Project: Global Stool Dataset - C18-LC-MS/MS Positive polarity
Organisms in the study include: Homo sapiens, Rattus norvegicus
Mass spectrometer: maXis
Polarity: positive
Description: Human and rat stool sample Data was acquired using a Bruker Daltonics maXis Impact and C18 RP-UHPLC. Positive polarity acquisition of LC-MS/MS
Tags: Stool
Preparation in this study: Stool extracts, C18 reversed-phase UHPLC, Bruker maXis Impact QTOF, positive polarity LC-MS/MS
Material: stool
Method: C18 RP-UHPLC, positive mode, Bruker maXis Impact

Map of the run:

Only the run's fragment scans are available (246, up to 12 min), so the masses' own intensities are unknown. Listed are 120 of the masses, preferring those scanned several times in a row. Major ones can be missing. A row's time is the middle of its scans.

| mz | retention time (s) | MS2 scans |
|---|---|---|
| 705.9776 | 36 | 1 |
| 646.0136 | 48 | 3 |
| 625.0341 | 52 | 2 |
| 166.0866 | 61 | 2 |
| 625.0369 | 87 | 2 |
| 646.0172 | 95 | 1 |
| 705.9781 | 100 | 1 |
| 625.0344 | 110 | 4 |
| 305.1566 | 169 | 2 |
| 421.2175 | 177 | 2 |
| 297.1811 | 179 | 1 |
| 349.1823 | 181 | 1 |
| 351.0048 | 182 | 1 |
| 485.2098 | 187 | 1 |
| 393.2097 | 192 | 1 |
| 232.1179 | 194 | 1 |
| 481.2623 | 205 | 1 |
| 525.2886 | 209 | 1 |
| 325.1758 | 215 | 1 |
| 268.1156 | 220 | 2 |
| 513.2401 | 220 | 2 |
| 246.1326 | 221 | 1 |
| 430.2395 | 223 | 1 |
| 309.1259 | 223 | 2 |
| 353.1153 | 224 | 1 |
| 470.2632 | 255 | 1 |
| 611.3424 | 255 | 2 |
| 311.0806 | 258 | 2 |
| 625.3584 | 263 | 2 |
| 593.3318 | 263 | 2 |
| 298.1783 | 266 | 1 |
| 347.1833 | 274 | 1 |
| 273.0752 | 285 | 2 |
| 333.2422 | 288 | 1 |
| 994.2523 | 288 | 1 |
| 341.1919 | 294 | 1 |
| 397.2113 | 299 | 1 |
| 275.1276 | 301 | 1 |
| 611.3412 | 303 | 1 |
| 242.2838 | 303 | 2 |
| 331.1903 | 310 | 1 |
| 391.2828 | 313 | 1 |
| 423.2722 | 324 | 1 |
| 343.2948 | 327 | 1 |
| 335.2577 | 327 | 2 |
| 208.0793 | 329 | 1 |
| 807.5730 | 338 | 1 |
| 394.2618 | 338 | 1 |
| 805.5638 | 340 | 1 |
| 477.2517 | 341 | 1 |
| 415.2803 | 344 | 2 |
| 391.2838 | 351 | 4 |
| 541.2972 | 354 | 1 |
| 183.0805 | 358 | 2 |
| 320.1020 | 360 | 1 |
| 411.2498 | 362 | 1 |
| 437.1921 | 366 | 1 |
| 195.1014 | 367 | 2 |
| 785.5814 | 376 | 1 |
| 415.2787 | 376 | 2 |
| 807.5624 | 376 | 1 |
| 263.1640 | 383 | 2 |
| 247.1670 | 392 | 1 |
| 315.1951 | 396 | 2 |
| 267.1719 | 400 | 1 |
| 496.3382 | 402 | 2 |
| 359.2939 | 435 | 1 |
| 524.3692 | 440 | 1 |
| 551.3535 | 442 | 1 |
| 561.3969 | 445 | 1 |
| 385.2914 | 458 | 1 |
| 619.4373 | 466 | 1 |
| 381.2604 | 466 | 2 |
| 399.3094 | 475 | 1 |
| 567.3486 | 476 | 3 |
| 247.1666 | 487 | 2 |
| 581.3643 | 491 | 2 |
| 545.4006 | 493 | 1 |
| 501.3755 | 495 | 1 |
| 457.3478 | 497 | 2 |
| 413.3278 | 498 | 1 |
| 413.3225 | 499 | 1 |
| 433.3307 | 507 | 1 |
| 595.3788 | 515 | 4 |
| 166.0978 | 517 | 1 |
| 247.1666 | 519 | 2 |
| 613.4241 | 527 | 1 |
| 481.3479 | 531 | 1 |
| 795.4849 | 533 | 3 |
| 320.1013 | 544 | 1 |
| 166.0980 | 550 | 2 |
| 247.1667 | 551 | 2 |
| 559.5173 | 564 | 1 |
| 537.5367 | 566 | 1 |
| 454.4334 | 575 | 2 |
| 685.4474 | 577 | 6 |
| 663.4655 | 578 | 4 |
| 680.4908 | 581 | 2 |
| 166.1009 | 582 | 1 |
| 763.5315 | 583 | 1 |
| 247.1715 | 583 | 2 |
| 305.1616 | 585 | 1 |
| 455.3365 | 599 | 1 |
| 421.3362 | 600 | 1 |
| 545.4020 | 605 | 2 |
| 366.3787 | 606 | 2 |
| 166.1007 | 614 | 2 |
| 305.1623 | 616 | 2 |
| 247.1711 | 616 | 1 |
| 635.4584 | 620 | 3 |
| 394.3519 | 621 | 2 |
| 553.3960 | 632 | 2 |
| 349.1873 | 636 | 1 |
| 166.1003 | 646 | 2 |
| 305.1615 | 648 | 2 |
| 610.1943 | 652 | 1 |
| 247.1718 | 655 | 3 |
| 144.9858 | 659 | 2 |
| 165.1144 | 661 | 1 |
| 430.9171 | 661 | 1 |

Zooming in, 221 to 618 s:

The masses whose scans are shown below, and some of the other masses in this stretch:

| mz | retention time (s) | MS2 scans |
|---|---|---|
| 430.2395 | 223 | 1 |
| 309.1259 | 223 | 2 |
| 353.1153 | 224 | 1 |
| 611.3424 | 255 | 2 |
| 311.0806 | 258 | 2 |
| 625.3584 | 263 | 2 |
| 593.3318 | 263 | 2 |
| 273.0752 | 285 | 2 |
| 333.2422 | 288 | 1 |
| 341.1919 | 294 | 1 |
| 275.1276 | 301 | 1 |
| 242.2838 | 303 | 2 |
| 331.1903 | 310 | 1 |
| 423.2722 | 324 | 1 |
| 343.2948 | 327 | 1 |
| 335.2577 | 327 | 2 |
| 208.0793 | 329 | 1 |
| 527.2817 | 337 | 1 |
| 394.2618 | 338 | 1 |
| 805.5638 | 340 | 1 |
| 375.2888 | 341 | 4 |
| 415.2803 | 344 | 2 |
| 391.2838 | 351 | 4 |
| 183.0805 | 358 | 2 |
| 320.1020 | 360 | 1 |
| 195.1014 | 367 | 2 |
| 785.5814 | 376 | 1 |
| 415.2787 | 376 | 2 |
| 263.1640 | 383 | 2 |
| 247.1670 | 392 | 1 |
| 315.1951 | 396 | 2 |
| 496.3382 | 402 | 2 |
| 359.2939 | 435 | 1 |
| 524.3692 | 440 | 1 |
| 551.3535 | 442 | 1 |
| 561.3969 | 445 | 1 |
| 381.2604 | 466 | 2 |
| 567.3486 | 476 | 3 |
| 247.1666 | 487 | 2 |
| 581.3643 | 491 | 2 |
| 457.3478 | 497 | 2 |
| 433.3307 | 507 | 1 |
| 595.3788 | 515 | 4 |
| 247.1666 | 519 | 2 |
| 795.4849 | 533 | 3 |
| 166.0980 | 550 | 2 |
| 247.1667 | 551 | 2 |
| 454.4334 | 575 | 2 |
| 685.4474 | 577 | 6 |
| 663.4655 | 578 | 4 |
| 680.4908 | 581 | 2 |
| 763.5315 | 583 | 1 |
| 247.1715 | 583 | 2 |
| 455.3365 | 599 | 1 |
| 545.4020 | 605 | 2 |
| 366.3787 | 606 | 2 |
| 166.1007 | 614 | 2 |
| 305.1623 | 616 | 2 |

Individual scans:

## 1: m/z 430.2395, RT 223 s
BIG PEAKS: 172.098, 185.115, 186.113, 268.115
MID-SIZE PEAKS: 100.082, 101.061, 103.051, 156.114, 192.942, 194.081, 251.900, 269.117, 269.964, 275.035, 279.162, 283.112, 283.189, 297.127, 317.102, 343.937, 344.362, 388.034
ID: Formula candidates: C25H36NO3S+, score 0.10.

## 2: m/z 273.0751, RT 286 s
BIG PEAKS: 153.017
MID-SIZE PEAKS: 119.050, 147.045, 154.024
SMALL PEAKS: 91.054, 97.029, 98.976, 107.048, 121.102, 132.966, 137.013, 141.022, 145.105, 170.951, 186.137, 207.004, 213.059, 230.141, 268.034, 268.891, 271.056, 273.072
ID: Composition C15H13O5+; not identified further. (p = 1.00).
Structure candidates for C15H12O5 [M+H]+, most likely first: 23% Naringenin chalcone, O=C(C=Cc1ccc(O)cc1)c1c(O)cc(O)cc1O; 77% other
Fragment ions: 91.054 C7H7+ loss of C8H6O5; 97.029 C5H5O2+ loss of C10H8O3; 107.048 C7H7O+ loss of C8H6O4; 119.050 C8H7O+ loss of C7H6O4; 147.045 C9H7O2+ loss of C6H6O3; 153.017 C7H5O4+ loss of C8H8O; 273.072 C15H13O5+ (precursor)

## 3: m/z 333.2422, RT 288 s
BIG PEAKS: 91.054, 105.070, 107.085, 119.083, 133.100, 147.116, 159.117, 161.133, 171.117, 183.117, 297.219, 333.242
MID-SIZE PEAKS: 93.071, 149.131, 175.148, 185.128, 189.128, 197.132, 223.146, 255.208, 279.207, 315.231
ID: Composition C21H33O3+; not identified further. (p = 1.00). Likely class: Steroids and steroid derivatives.
Fragment ions: 91.054 C7H7+; 93.071 C7H9+; 105.070 C8H9+; 107.085 C8H11+; 133.100 C10H13+; 147.116 C11H15+ loss of C10H18O3; 149.131 C11H17+ loss of C10H16O3; 159.117 C12H15+ loss of C9H18O3; 161.133 C12H17+ loss of C9H16O3; 171.117 C13H15+ loss of C8H18O3; 175.148 C13H19+ loss of C8H14O3; 183.117 C14H15+; 189.128 C13H17O+ loss of C8H16O2; 297.219 C21H29O+ loss of 2 H2O; 315.231 C21H31O2+ loss of H2O; 333.242 C21H33O3+ (precursor)

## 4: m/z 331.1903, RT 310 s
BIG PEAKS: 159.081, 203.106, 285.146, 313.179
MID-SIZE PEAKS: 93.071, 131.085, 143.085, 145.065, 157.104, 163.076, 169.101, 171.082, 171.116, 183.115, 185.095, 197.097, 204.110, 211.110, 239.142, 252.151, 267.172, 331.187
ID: Composition C20H27O4+; not identified further. (p = 1.00).
Fragment ions: 93.071 C7H9+; 131.085 C10H11+; 143.085 C11H11+ loss of C9H16O4; 145.065 C10H9O+ loss of C10H18O3; 159.081 C11H11O+ loss of C9H16O3; 163.076 C10H11O2+ loss of C10H16O2; 169.101 C13H13+ loss of C7H14O4; 171.116 C13H15+ loss of C7H12O4; 183.115 C14H15+ loss of C6H12O4; 185.095 C13H13O+ loss of C7H14O3; 197.097 C14H13O+ loss of C6H14O3; 203.106 C13H15O2+ loss of C7H12O2; 211.110 C15H15O+ loss of C5H12O3; 239.142 C17H19O+ loss of C3H8O3; 267.172 C19H23O+ loss of CH2O2 + H2O; 285.146 C18H21O3+ loss of C2H6O; 313.179 C20H25O3+ loss of H2O; 331.187 C20H27O4+ (precursor)

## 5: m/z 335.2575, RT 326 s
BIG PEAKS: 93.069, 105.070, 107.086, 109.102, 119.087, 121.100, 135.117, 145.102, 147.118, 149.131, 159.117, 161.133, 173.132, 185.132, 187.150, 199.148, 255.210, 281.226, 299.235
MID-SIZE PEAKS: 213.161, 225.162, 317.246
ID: Tentatively 11-Keto-pregnanediol, CC(O)C1CCC2C3CCC4CC(O)CCC4(C)C3C(=O)CC12C or a related isomer (C21H34O3, [M+H]+). (p = 0.62). Likely class: Steroids and steroid derivatives.
Structure candidates for C21H34O3 [M+H]+, most likely first: 10% 11-Keto-pregnanediol, CC(O)C1CCC2C3CCC4CC(O)CCC4(C)C3C(=O)CC12C; 90% other
Fragment ions: 93.069 C7H9+; 105.070 C8H9+; 107.086 C8H11+; 121.100 C9H13+; 135.117 C10H15+; 145.102 C11H13+ loss of C10H22O3; 149.131 C11H17+ loss of C10H18O3; 159.117 C12H15+ loss of C9H20O3; 161.133 C12H17+ loss of C9H18O3; 173.132 C13H17+ loss of C8H18O3; 255.210 C19H27+; 281.226 C21H29+ loss of 3 H2O; 299.235 C21H31O+ loss of 2 H2O; 317.246 C21H33O2+ loss of H2O

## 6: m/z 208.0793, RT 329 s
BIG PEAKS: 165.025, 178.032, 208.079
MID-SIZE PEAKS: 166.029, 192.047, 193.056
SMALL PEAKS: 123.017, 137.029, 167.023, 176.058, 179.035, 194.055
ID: Likely formula C11H13NOS ([M+H]+, ion C11H14NOS+). (p = 0.92).
Fragment ions: 178.032 C9H8NOS+ loss of C2H6; 192.047 C10H10NOS+ loss of CH4; 208.079 C11H14NOS+ (precursor)

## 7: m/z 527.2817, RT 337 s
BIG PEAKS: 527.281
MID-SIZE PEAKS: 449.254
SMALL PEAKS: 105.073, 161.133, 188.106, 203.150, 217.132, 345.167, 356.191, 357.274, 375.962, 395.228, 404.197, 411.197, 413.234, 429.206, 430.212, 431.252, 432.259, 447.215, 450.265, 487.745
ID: Small ions: 161.133 C12H17+.

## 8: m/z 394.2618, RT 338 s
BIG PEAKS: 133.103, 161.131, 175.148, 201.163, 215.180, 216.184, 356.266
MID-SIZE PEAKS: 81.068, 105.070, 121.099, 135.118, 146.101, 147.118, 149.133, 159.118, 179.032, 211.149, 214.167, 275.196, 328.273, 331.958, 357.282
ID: Small ions: 149.133 C11H17+, 135.118 C10H15+, 105.070 C8H9+.

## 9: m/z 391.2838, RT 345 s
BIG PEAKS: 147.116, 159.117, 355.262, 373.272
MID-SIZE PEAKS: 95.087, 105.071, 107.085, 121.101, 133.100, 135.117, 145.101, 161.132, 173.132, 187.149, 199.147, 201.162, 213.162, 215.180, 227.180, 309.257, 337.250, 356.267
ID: Likely formula C24H38O4 ([M+H]+, ion C24H39O4+). (p = 0.79). Likely class: Steroids and steroid derivatives.
Structure candidates for C24H38O4 [M+H]+, most likely first: 9% CC(CCC(=O)O)C1CCC2C3CC(=O)C4CC(O)CCC4(C)C3CCC12C; 5% 3beta,7beta-Dihydroxychol-5-en-24-oic Acid, CC(CCC(=O)O)C1CCC2C3C(O)C=C4CC(O)CCC4(C)C3CCC12C; 86% other
Fragment ions: 95.087 C7H11+; 105.071 C8H9+; 107.085 C8H11+; 121.101 C9H13+; 133.100 C10H13+; 135.117 C10H15+; 145.101 C11H13+; 147.116 C11H15+; 159.117 C12H15+; 161.132 C12H17+; 173.132 C13H17+; 187.149 C14H19+; 199.147 C15H19+ loss of C9H20O4; 201.162 C15H21+ loss of C9H18O4; 213.162 C16H21+ loss of C8H18O4; 215.180 C16H23+ loss of C8H16O4; 227.180 C17H23+ loss of C7H16O4; 309.257 C23H33+; 337.250 C24H33O+ loss of 3 H2O; 355.262 C24H35O2+ loss of 2 H2O; 373.272 C24H37O3+ loss of H2O

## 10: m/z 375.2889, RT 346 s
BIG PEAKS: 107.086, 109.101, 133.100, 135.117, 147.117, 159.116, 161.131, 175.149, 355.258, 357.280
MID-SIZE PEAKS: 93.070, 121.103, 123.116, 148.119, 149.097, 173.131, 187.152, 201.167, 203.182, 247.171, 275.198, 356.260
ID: Composition C24H39O3+; not identified further. (p = 1.00). Likely class: Steroids and steroid derivatives.
Fragment ions: 93.070 C7H9+; 107.086 C8H11+; 109.101 C8H13+; 123.116 C9H15+; 133.100 C10H13+; 135.117 C10H15+; 147.117 C11H15+; 149.097 C10H13O+; 159.116 C12H15+; 161.131 C12H17+; 173.131 C13H17+; 175.149 C13H19+; 275.198 C18H27O2+ loss of C6H12O; 357.280 C24H37O2+ loss of H2O

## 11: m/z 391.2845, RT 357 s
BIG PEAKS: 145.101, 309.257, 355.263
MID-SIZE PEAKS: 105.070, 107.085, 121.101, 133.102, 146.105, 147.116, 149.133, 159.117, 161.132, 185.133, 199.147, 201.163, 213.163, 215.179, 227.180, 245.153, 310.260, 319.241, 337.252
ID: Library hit: 12-Ketolithocholic acid; C24H38O4; [M+H]+; CC(CCC(=O)O)C1CCC2C3CCC4CC(O)CCC4(C)C3CC(=O)C12C.
Fragment ions: 105.070 C8H9+; 107.085 C8H11+; 121.101 C9H13+; 145.101 C11H13+; 147.116 C11H15+; 149.133 C11H17+; 159.117 C12H15+; 161.132 C12H17+; 185.133 C14H17+; 199.147 C15H19+ loss of C9H20O4; 201.163 C15H21+ loss of C9H18O4; 213.163 C16H21+ loss of C8H18O4; 215.179 C16H23+ loss of C8H16O4; 227.180 C17H23+ loss of C7H16O4; 245.153 C16H21O2+ loss of C8H18O2; 309.257 C23H33+; 319.241 C24H31+; 337.252 C24H33O+ loss of 3 H2O; 355.263 C24H35O2+ loss of 2 H2O

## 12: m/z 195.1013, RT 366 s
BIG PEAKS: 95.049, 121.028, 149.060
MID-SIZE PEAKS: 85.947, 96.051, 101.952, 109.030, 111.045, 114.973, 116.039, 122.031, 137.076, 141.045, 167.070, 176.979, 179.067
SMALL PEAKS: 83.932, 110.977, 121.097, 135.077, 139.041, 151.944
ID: Likely formula C11H14O3 ([M+H]+, ion C11H15O3+). (p = 0.90).
Structure candidates for C11H14O3 [M+H]+, most likely first: 28% Butyl paraben, CCCCOC(=O)c1ccc(O)cc1; 10% Isobutyl 4-hydroxybenzoate, CC(C)COC(=O)c1ccc(O)cc1; 3% Ethyl 4-ethoxybenzoate, CCOC(=O)c1ccc(OCC)cc1; 59% other
Fragment ions: 95.049 C6H7O+ loss of C5H8O2; 121.028 C7H5O2+ loss of C4H10O; 149.060 C9H9O2+ loss of C2H6O; 167.070 C9H11O3+ loss of C2H4

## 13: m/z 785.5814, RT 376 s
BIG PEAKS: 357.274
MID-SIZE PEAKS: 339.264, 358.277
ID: Ion formula probably C48H79O8+. The selected precursor is its M+2 isotope peak.

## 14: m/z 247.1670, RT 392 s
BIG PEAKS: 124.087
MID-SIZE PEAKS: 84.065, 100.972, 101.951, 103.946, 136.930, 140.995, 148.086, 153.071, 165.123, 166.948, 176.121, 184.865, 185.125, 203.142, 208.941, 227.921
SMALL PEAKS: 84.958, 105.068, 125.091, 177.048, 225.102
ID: Ion formula probably C12H19N6+. This spectrum alone may not be enough to confirm it. Some main peaks are unassigned, so the spectrum may be mixed.

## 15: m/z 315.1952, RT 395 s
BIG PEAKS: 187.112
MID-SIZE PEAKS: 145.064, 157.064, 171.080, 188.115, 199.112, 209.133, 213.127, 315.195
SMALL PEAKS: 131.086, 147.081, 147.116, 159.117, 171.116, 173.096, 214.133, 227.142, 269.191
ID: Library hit: 1,4a-dimethyl-9-oxo-7-propan-2-yl-3,4,10,10a-tetrahydro-2H-phenanthrene-1-carboxylic acid; C20H26O3; [M+H]+; CC(C)c1ccc2c(c1)C(=O)CC1C(C)(C(=O)O)CCCC21C. Class: Lipids and lipid-like molecules / Prenol lipids.
Fragment ions: 131.086 C10H11+ loss of C10H16O3; 145.064 C10H9O+ loss of C10H18O2; 147.081 C10H11O+ loss of C10H16O2; 147.116 C11H15+ loss of C9H12O3; 157.064 C11H9O+ loss of C9H18O2; 159.117 C12H15+ loss of C8H12O3; 171.080 C12H11O+ loss of C8H16O2; 171.116 C13H15+ loss of C7H12O3; 173.096 C12H13O+ loss of C8H14O2; 187.112 C13H15O+ loss of C7H12O2; 199.112 C14H15O+ loss of C6H12O2; 209.133 C16H17+ loss of C4H10O3; 213.127 C15H17O+ loss of C5H10O2; 227.142 C16H19O+ loss of C4H8O2; 269.191 C19H25O+ loss of CH2O2; 315.195 C20H27O3+ (precursor)

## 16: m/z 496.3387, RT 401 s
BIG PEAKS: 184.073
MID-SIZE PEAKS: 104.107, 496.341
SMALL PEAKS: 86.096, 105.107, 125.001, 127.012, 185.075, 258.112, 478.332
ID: LPC 16:0, C24H50NO7P, [M+H]+; lysophosphatidylcholine by its class-specific fragments.
Fragment ions: 86.096 C5H12N+; 104.107 C5H14NO+; 184.073 C5H15NO4P+; 478.332 C24H49NO6P+ loss of H2O; 496.341 C24H51NO7P+ (precursor)

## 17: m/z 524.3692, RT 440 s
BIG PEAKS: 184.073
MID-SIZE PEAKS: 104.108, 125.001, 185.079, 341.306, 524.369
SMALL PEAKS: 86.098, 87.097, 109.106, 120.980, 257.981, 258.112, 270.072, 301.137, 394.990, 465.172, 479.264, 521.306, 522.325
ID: Composition C26H55NO7P+; not identified further. (p = 0.99). Likely class: Glycerophospholipids.
Fragment ions: 184.073 C5H15NO4P+; 270.072 C8H17NO7P+; 341.306 C21H41O3+ loss of C5H14NO4P; 524.369 C26H55NO7P+ (precursor)

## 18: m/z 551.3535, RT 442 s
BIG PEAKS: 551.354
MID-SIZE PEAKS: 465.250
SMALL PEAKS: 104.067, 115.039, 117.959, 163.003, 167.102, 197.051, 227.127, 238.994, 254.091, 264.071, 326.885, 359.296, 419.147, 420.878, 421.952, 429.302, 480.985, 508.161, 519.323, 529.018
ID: Mass differences fit CH4O to 519.323. Small ions: 115.039 C5H7O3+.

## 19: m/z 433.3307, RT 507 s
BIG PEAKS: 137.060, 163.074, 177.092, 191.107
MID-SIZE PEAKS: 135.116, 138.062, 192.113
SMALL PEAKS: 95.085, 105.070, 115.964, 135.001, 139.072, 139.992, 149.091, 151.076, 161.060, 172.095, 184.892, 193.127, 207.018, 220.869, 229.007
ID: Composition C27H45O4+; not identified further. (p = 1.00). Likely class: Prenol lipids.
Fragment ions: 95.085 C7H11+; 105.070 C8H9+; 135.116 C10H15+; 137.060 C8H9O2+; 151.076 C9H11O2+; 161.060 C10H9O2+; 163.074 C10H11O2+; 177.092 C11H13O2+; 191.107 C12H15O2+

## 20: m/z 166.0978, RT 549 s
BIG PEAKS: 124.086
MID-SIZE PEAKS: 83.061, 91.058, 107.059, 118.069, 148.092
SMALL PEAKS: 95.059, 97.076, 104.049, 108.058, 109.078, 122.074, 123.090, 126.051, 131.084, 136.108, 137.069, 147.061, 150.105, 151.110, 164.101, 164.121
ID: Ion formula probably C8H12N3O+. (p = 0.57).
Fragment ions: 83.061 C4H7N2+ loss of C4H5NO; 95.059 C5H7N2+ loss of C3H5NO; 97.076 C5H9N2+ loss of C3H3NO; 104.049 C7H6N+ loss of CH6N2O; 107.059 C6H7N2+ loss of C2H5NO; 124.086 C6H10N3+ loss of C2H2O; 137.069 C7H9N2O+ loss of CH3N

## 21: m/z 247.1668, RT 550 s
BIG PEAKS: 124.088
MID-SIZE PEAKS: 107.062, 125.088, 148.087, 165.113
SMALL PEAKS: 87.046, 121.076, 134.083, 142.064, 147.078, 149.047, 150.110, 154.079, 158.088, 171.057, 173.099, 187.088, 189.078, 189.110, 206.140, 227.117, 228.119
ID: Ion formula probably C12H19N6+. (p = 0.74).
Fragment ions: 121.076 C7H9N2+ loss of C5H10N4; 124.088 C6H10N3+ loss of C6H9N3; 148.087 C8H10N3+ loss of C4H9N3; 165.113 C8H13N4+ loss of C4H6N2; 206.140 C10H16N5+ loss of C2H3N

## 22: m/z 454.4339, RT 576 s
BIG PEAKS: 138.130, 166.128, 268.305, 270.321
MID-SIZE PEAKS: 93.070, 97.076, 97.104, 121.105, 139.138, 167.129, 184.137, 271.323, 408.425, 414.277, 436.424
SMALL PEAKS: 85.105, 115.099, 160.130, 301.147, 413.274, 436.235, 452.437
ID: Mass differences fit H2O to 436.424. Small ions: 97.076 C5H9N2+, 93.070 C7H9+.

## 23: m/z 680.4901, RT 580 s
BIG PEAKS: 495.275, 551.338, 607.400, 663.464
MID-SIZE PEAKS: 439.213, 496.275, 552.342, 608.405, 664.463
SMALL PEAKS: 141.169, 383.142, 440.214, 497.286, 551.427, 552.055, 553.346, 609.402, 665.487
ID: Mass differences fit NH3 to 663.464. Formula candidates: C35H70NO11+, score 0.12.

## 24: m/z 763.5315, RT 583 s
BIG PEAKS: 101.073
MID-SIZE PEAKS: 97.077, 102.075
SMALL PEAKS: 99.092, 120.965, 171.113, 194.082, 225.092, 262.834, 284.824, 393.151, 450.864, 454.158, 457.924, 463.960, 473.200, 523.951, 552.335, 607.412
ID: Small ions: 99.092 C5H11N2+, 97.077 C5H9N2+.

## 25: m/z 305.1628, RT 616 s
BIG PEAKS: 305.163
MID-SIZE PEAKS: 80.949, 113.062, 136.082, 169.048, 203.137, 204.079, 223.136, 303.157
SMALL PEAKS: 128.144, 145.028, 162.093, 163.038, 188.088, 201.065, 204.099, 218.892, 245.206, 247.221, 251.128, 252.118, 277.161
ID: Small ions: 128.144 C8H18N+.

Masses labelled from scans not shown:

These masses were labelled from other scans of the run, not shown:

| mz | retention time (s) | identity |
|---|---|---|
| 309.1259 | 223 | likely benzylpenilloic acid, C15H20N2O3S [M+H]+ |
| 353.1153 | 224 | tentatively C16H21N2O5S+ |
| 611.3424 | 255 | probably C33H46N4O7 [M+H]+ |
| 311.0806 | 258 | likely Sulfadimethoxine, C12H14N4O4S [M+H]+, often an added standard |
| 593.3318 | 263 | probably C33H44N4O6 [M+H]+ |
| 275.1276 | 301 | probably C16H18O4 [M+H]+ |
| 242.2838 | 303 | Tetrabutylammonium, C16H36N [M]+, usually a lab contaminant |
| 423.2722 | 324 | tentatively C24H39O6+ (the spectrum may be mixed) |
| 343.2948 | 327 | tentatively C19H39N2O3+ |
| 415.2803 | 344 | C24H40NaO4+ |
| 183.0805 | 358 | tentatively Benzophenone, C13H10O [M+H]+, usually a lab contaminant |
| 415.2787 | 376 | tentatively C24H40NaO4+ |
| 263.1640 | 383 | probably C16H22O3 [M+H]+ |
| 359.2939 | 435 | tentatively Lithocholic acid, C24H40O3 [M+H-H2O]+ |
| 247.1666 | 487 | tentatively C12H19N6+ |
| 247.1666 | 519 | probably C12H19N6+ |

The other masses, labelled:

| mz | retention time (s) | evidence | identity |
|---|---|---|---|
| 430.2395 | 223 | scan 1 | unknown |
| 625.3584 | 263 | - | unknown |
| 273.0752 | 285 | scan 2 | C15H13O5+ |
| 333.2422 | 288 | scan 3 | C21H33O3+ |
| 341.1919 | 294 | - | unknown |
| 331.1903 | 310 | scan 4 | C20H27O4+ |
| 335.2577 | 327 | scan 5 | tentatively 11-Keto-pregnanediol or an isomer, C21H34O3 [M+H]+ |
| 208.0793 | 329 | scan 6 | probably C11H13NOS [M+H]+ |
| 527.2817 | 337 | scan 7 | unknown |
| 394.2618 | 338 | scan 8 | unknown |
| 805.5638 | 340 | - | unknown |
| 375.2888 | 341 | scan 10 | C24H39O3+ |
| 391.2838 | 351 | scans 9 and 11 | putatively 12-Ketolithocholic acid, C24H38O4 [M+H]+ |
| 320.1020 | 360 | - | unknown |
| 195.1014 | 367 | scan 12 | probably C11H14O3 [M+H]+ |
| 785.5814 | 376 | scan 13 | perhaps an isotope peak of C48H79O8+ |
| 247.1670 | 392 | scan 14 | tentatively C12H19N6+ (the spectrum may be mixed) |
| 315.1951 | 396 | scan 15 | putatively 1,4a-dimethyl-9-oxo-7-propan-2-yl-3,4,10,10a-tetrahydro-2H-phenanthrene-1-carboxylic acid, C20H26O3 [M+H]+ |
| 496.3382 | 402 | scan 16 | LPC 16:0, C24H50NO7P [M+H]+ |
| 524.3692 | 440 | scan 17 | C26H55NO7P+ |
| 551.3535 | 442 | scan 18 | unknown |
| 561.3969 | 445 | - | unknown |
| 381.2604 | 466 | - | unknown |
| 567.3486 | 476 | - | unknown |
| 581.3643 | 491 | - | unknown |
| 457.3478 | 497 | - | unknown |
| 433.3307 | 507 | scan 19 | C27H45O4+ |
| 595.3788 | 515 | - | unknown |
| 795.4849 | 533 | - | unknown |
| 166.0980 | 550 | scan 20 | tentatively C8H12N3O+ |
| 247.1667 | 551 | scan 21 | tentatively C12H19N6+ |
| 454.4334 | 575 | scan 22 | unknown |
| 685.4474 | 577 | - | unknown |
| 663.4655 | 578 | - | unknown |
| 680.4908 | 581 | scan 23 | unknown |
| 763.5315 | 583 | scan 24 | unknown |
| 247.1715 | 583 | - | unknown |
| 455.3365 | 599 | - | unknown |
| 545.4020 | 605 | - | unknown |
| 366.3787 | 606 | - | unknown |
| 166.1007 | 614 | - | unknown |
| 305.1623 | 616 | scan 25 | unknown |